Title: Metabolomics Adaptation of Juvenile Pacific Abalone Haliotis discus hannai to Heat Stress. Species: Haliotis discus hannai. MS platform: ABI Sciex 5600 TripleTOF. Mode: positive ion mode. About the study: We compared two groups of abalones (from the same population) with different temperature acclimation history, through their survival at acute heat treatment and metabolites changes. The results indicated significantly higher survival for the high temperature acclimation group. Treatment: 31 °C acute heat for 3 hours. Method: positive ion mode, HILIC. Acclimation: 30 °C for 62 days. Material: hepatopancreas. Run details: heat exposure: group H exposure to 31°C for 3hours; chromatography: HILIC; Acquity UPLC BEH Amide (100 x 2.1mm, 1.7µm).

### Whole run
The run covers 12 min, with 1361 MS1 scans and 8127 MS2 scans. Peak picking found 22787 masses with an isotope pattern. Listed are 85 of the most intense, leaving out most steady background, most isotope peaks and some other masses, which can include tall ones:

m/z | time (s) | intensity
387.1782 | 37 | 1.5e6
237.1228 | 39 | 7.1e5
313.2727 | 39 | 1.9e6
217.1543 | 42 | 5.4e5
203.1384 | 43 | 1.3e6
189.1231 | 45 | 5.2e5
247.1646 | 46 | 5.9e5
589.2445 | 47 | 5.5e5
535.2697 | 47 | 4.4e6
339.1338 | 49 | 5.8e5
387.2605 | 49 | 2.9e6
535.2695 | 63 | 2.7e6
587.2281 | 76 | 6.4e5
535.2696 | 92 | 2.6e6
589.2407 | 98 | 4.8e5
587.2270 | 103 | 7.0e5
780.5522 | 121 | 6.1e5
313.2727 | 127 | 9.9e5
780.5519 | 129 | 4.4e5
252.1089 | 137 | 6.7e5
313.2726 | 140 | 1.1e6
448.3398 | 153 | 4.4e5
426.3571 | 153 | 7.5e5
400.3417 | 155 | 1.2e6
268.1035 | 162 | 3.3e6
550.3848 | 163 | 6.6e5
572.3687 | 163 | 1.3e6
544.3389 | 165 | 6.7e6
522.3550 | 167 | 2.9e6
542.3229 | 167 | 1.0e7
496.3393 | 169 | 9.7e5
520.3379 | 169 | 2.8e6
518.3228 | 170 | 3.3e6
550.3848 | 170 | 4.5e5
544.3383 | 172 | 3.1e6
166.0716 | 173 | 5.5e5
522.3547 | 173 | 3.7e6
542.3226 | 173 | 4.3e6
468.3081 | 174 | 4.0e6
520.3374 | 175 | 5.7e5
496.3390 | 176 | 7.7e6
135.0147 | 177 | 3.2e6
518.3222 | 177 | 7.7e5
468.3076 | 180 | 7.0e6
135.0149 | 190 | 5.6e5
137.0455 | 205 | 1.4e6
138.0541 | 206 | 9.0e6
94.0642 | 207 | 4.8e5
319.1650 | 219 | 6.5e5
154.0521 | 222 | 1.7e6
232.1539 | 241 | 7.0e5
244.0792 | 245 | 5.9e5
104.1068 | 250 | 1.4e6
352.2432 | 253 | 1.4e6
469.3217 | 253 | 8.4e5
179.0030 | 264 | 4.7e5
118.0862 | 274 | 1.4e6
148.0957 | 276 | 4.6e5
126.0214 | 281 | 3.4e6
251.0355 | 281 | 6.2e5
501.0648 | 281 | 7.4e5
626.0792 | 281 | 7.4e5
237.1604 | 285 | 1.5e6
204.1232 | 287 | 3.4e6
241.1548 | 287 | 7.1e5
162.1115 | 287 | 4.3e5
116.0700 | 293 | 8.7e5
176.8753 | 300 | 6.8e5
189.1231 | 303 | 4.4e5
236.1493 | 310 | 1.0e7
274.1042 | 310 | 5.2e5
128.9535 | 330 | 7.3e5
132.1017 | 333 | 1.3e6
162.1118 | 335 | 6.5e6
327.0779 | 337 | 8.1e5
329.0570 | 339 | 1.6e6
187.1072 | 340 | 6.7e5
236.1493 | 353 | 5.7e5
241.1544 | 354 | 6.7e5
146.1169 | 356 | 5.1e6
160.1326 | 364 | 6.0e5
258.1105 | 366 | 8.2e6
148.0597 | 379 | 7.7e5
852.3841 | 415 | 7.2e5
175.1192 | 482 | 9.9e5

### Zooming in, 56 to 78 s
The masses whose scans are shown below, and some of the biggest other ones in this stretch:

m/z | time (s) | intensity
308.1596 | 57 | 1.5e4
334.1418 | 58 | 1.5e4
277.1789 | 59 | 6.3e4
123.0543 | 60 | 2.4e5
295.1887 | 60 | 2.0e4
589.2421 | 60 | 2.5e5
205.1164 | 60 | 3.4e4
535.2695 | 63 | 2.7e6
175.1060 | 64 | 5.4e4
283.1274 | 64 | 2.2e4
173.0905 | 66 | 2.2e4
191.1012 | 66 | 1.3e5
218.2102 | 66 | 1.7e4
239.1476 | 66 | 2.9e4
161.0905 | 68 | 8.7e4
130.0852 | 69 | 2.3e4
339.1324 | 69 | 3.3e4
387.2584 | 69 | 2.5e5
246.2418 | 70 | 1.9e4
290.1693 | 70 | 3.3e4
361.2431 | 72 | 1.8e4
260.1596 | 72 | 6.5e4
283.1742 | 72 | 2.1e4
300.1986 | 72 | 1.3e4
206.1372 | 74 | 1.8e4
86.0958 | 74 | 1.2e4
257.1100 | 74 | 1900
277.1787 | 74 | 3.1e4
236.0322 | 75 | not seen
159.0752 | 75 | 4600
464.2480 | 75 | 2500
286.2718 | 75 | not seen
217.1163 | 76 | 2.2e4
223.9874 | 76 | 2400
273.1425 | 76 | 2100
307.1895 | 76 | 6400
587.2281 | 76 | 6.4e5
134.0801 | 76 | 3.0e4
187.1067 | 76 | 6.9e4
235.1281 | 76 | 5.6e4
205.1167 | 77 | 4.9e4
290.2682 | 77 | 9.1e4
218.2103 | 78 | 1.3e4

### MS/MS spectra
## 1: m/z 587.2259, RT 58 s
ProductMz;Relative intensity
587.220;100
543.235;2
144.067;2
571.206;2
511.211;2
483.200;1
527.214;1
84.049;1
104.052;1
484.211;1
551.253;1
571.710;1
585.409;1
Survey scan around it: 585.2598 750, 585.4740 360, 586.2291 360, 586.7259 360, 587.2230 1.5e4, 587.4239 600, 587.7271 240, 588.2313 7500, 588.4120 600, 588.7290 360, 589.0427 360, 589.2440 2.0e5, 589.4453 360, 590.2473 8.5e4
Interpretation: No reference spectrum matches. Formula: undetermined. Precursor loses HCl to 551.253, C2H4O2 to 527.214.

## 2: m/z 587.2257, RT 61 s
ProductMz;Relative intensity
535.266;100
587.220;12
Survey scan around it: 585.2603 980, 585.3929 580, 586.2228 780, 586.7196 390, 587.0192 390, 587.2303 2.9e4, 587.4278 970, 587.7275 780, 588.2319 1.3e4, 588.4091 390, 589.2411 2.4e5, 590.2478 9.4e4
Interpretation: Ion formula probably C26H36N4NaO10+. Another ion of the same compound would help confirm this. Much of the strong signal is not assigned to this ion.

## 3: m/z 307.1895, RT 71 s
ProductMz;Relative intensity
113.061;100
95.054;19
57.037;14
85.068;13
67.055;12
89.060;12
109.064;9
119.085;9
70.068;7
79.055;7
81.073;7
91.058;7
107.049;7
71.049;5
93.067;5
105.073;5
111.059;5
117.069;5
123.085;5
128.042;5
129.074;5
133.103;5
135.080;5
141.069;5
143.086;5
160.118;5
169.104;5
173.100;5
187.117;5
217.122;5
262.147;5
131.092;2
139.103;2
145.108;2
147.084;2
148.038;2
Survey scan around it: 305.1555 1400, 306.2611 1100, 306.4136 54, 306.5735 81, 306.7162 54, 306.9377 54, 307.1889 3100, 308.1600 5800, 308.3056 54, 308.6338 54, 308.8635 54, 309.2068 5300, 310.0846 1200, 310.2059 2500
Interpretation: Ion formula probably C18H27O4+.
Assigned peaks:
67.055 C5H7+
71.049 C4H7O+
79.055 C6H7+
107.049 C7H7O+
109.064 C7H9O+
113.061 C6H9O2+
117.069 C9H9+
119.085 C9H11+
133.103 C10H13+
135.080 C9H11O+
143.086 C11H11+

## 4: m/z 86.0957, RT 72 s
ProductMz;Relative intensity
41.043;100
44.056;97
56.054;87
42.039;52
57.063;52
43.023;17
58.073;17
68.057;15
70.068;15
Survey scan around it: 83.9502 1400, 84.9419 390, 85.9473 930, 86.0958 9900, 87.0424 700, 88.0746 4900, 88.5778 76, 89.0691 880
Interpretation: Ion formula probably C5H12N+. Much of the strong signal is not assigned to this ion.

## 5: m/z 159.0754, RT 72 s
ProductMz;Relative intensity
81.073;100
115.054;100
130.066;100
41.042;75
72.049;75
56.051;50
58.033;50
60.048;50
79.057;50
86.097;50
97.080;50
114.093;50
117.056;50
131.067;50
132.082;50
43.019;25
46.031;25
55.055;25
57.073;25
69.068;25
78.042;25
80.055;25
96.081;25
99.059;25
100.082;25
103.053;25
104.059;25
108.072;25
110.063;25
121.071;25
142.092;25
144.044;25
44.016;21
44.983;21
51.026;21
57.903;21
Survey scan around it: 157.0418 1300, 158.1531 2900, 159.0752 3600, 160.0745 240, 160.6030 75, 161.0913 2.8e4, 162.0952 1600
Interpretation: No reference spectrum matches. Formula: undetermined. Fragments with one fitting formula: 55.055 C4H7+.

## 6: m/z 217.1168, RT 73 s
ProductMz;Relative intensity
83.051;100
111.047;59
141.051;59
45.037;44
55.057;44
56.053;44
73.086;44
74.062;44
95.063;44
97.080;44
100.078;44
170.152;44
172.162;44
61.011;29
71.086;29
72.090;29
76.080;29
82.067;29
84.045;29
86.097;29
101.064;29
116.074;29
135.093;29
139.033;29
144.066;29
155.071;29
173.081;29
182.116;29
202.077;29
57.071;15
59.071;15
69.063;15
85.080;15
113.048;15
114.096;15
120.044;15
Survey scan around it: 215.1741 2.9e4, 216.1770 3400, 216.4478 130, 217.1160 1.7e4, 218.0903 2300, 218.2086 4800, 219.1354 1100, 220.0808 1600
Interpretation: The ion is C9H17N2O4+. Another ion of the same compound would help confirm this. Much of the strong signal is not assigned to this ion.

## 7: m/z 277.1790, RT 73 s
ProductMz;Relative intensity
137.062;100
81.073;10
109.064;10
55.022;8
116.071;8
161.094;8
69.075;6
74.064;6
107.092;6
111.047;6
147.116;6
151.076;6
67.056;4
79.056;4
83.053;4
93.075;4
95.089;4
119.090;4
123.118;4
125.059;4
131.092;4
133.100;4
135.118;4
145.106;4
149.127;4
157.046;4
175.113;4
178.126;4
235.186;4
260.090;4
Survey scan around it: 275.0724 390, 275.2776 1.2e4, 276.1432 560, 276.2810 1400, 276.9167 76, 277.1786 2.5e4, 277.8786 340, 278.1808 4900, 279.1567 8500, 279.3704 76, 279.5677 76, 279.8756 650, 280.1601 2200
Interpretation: Ion formula probably C17H25O3+. Another ion of the same compound would help confirm this.
Assigned peaks:
109.064 C7H9O+
137.062 C8H9O2+
151.076 C9H11O2+

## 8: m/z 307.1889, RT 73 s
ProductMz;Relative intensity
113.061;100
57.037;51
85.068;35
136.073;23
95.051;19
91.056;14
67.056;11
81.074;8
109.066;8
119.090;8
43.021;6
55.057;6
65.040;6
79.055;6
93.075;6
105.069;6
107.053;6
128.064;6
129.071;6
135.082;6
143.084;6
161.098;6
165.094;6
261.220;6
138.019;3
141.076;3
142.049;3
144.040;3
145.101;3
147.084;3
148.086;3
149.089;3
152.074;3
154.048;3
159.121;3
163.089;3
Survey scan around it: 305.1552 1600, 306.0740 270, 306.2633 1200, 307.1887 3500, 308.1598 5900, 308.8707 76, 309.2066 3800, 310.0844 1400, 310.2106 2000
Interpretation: Ion formula probably C18H27O4+.
Assigned peaks:
65.040 C5H5+
79.055 C6H7+
91.056 C7H7+
95.051 C6H7O+
109.066 C7H9O+
113.061 C6H9O2+
129.071 C10H9+
135.082 C9H11O+
161.098 C11H13O+

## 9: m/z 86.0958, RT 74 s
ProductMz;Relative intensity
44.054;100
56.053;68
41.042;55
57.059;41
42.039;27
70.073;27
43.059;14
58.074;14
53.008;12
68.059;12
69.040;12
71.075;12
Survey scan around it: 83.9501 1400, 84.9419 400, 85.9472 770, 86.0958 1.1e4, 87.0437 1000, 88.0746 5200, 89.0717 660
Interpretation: Elutes with scan 6, whose fragments include this mass, so it may be a piece formed before the scan. From this scan alone: Likely formula C5H11N ([M+H]+, ion C5H12N+). Much of the strong signal is not assigned to this ion.

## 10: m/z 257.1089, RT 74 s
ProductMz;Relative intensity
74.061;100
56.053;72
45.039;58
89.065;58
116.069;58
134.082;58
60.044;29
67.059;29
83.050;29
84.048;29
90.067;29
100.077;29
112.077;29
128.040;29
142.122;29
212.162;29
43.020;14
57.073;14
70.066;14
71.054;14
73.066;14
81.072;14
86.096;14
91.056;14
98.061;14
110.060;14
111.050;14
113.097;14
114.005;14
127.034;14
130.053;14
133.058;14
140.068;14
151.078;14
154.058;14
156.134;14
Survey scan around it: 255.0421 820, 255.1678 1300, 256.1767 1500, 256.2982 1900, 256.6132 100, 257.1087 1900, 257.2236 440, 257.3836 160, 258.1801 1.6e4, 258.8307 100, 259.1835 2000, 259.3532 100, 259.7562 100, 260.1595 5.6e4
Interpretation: The ion is C9H18N2NaO5+. Another ion of the same compound would help confirm this.

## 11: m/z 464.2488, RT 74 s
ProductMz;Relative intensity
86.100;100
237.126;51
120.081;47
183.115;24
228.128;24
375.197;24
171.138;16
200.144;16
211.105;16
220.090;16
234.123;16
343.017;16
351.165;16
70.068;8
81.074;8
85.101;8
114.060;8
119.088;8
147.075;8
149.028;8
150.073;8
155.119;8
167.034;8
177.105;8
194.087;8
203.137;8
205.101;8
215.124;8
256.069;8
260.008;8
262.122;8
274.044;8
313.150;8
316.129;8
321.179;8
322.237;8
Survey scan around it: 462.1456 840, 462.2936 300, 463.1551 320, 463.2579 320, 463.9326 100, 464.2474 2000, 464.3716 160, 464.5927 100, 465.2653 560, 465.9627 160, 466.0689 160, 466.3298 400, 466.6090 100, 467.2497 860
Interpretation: Ion formula probably C22H34N5O6+. The call may need more than this one scan.
Assigned peaks:
85.101 C6H13+
119.088 C9H11+
120.081 C8H10N+
155.119 C8H15N2O+
177.105 C10H13N2O+
183.115 C9H15N2O2+
200.144 C14H18N+
205.101 C11H13N2O2+
211.105 C5H15N4O5+
237.126 C12H17N2O3+
256.069 C8H10N5O5+
262.122 C13H16N3O3+
313.150 C13H21N4O5+
321.179 C12H25N4O6+
375.197 C20H27N2O5+ (loss of C2H7N3O)

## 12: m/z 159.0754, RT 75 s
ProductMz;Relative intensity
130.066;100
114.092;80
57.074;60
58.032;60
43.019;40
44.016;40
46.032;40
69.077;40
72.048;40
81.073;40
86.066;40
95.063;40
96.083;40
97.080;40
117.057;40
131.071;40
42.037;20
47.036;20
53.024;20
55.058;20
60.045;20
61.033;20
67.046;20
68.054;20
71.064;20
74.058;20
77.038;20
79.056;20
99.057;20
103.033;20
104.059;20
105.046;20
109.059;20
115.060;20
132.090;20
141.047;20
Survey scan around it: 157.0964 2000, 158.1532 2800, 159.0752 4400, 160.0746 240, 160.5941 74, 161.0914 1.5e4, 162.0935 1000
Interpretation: Ion formula probably C6H11N2O3+. A better scan would help confirm this. Much of the strong signal is not assigned to this ion.

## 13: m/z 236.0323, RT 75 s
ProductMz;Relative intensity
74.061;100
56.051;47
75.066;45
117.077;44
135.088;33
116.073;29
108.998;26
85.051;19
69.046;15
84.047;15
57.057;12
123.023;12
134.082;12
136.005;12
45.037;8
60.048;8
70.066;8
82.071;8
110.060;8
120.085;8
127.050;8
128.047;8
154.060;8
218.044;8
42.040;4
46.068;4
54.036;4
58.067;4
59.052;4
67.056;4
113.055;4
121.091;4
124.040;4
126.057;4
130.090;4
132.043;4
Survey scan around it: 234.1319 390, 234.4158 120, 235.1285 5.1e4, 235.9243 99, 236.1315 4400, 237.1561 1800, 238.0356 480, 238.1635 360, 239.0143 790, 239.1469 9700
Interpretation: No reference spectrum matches. Formula: undetermined. Fragments with one fitting formula: 116.073 C5H10NO2+, 74.061 C3H8NO+, 70.066 C4H8N+, 69.046 C3H5N2+, 56.051 C3H6N+.

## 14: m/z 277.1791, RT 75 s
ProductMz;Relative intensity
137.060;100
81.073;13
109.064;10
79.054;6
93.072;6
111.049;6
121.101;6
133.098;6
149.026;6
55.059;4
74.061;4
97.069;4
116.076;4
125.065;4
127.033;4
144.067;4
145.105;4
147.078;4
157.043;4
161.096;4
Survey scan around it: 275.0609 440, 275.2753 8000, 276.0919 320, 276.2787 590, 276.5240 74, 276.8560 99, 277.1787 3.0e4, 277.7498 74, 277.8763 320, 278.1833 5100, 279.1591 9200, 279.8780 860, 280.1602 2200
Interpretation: Ion formula probably C17H25O3+.
Assigned peaks:
79.054 C6H7+
93.072 C7H9+
109.064 C7H9O+
121.101 C9H13+
137.060 C8H9O2+
149.026 C8H5O3+

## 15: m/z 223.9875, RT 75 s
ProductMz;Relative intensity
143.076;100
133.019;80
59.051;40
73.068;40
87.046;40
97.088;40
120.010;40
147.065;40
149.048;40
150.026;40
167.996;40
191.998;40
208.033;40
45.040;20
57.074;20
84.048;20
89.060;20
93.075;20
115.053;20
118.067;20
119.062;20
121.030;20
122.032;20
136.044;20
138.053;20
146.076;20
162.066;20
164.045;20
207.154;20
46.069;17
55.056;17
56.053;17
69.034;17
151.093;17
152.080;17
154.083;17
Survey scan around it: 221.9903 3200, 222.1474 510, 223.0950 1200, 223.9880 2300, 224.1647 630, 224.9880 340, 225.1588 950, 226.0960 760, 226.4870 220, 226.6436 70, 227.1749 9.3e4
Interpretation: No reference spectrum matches. Formula: undetermined.

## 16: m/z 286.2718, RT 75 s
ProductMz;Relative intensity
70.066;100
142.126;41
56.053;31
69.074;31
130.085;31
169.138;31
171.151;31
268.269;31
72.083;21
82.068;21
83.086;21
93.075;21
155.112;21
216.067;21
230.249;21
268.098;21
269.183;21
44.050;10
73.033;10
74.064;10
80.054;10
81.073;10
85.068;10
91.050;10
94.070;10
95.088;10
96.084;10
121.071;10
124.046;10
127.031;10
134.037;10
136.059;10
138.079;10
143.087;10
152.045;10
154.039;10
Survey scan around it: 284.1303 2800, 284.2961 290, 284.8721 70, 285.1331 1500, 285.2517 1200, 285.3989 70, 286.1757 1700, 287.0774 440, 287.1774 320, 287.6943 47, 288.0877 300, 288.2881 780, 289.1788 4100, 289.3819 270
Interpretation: Ion formula probably C17H36NO2+. Much of the strong signal is not assigned to this ion.

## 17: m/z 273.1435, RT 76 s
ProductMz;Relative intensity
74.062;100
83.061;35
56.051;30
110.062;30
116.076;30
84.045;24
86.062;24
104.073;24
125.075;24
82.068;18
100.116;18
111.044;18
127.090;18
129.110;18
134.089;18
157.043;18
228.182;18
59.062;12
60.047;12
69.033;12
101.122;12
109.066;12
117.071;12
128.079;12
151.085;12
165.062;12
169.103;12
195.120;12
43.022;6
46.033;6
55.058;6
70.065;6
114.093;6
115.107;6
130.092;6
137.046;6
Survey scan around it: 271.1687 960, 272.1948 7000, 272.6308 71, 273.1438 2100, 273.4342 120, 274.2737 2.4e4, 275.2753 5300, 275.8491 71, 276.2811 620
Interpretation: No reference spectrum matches. Formula: undetermined. Precursor loses C6H10O4 to 127.090. Fragments with one fitting formula: 117.071 C9H9+, 104.073 C4H10NO2+, 86.062 C4H8NO+, 84.045 C4H6NO+, 83.061 C4H7N2+, 70.065 C4H8N+, 59.062 C2H7N2+, 56.051 C3H6N+. Possible markers: 84.045 (glutamate or glutamine fragment).

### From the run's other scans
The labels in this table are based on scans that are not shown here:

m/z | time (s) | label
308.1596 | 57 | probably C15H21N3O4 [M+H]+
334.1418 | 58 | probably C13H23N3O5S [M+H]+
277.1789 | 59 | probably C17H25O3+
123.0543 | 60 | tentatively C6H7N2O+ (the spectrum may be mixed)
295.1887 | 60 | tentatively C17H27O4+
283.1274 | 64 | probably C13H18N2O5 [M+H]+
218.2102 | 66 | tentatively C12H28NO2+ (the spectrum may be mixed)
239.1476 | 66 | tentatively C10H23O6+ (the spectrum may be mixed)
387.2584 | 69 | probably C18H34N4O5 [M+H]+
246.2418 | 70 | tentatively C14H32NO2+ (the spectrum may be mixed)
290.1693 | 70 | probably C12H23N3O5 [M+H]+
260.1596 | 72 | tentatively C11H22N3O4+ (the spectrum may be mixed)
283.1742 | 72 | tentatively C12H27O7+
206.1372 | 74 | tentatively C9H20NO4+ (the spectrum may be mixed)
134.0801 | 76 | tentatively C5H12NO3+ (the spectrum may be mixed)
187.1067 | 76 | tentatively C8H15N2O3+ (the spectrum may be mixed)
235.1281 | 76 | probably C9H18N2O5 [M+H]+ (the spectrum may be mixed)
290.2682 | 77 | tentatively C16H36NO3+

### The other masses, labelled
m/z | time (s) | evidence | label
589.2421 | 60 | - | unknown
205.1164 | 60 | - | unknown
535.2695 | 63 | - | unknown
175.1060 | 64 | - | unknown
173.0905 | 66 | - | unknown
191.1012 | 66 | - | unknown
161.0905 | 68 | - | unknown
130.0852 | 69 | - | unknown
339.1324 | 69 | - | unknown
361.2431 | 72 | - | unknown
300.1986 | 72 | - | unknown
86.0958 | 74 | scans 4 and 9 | probably C5H11N [M+H]+ (the spectrum may be mixed)
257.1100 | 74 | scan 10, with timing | probably [M+Na]+ of the molecule that gives 235.1281 (C9H18N2O5)
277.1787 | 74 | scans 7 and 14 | tentatively C17H25O3+
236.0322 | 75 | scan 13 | unknown
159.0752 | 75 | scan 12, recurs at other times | tentatively C6H11N2O3+ (the spectrum may be mixed) (perhaps background, or a peak's tail)
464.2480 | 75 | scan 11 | tentatively C22H34N5O6+
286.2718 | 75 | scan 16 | tentatively C17H36NO2+ (the spectrum may be mixed) (not in the survey scan, so doubtful)
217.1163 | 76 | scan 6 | probably C9H17N2O4+ (the spectrum may be mixed)
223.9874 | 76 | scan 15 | unknown
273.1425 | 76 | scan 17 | unknown
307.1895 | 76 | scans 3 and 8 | tentatively C18H27O4+
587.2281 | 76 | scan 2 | tentatively C26H36N4NaO10+ (the spectrum may be mixed)
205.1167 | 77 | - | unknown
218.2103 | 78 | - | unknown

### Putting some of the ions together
- At 76 s, 2 masses probably come from one molecule, C9H18N2O5: 235.1281 [M+H]+ and 257.1100 [M+Na]+.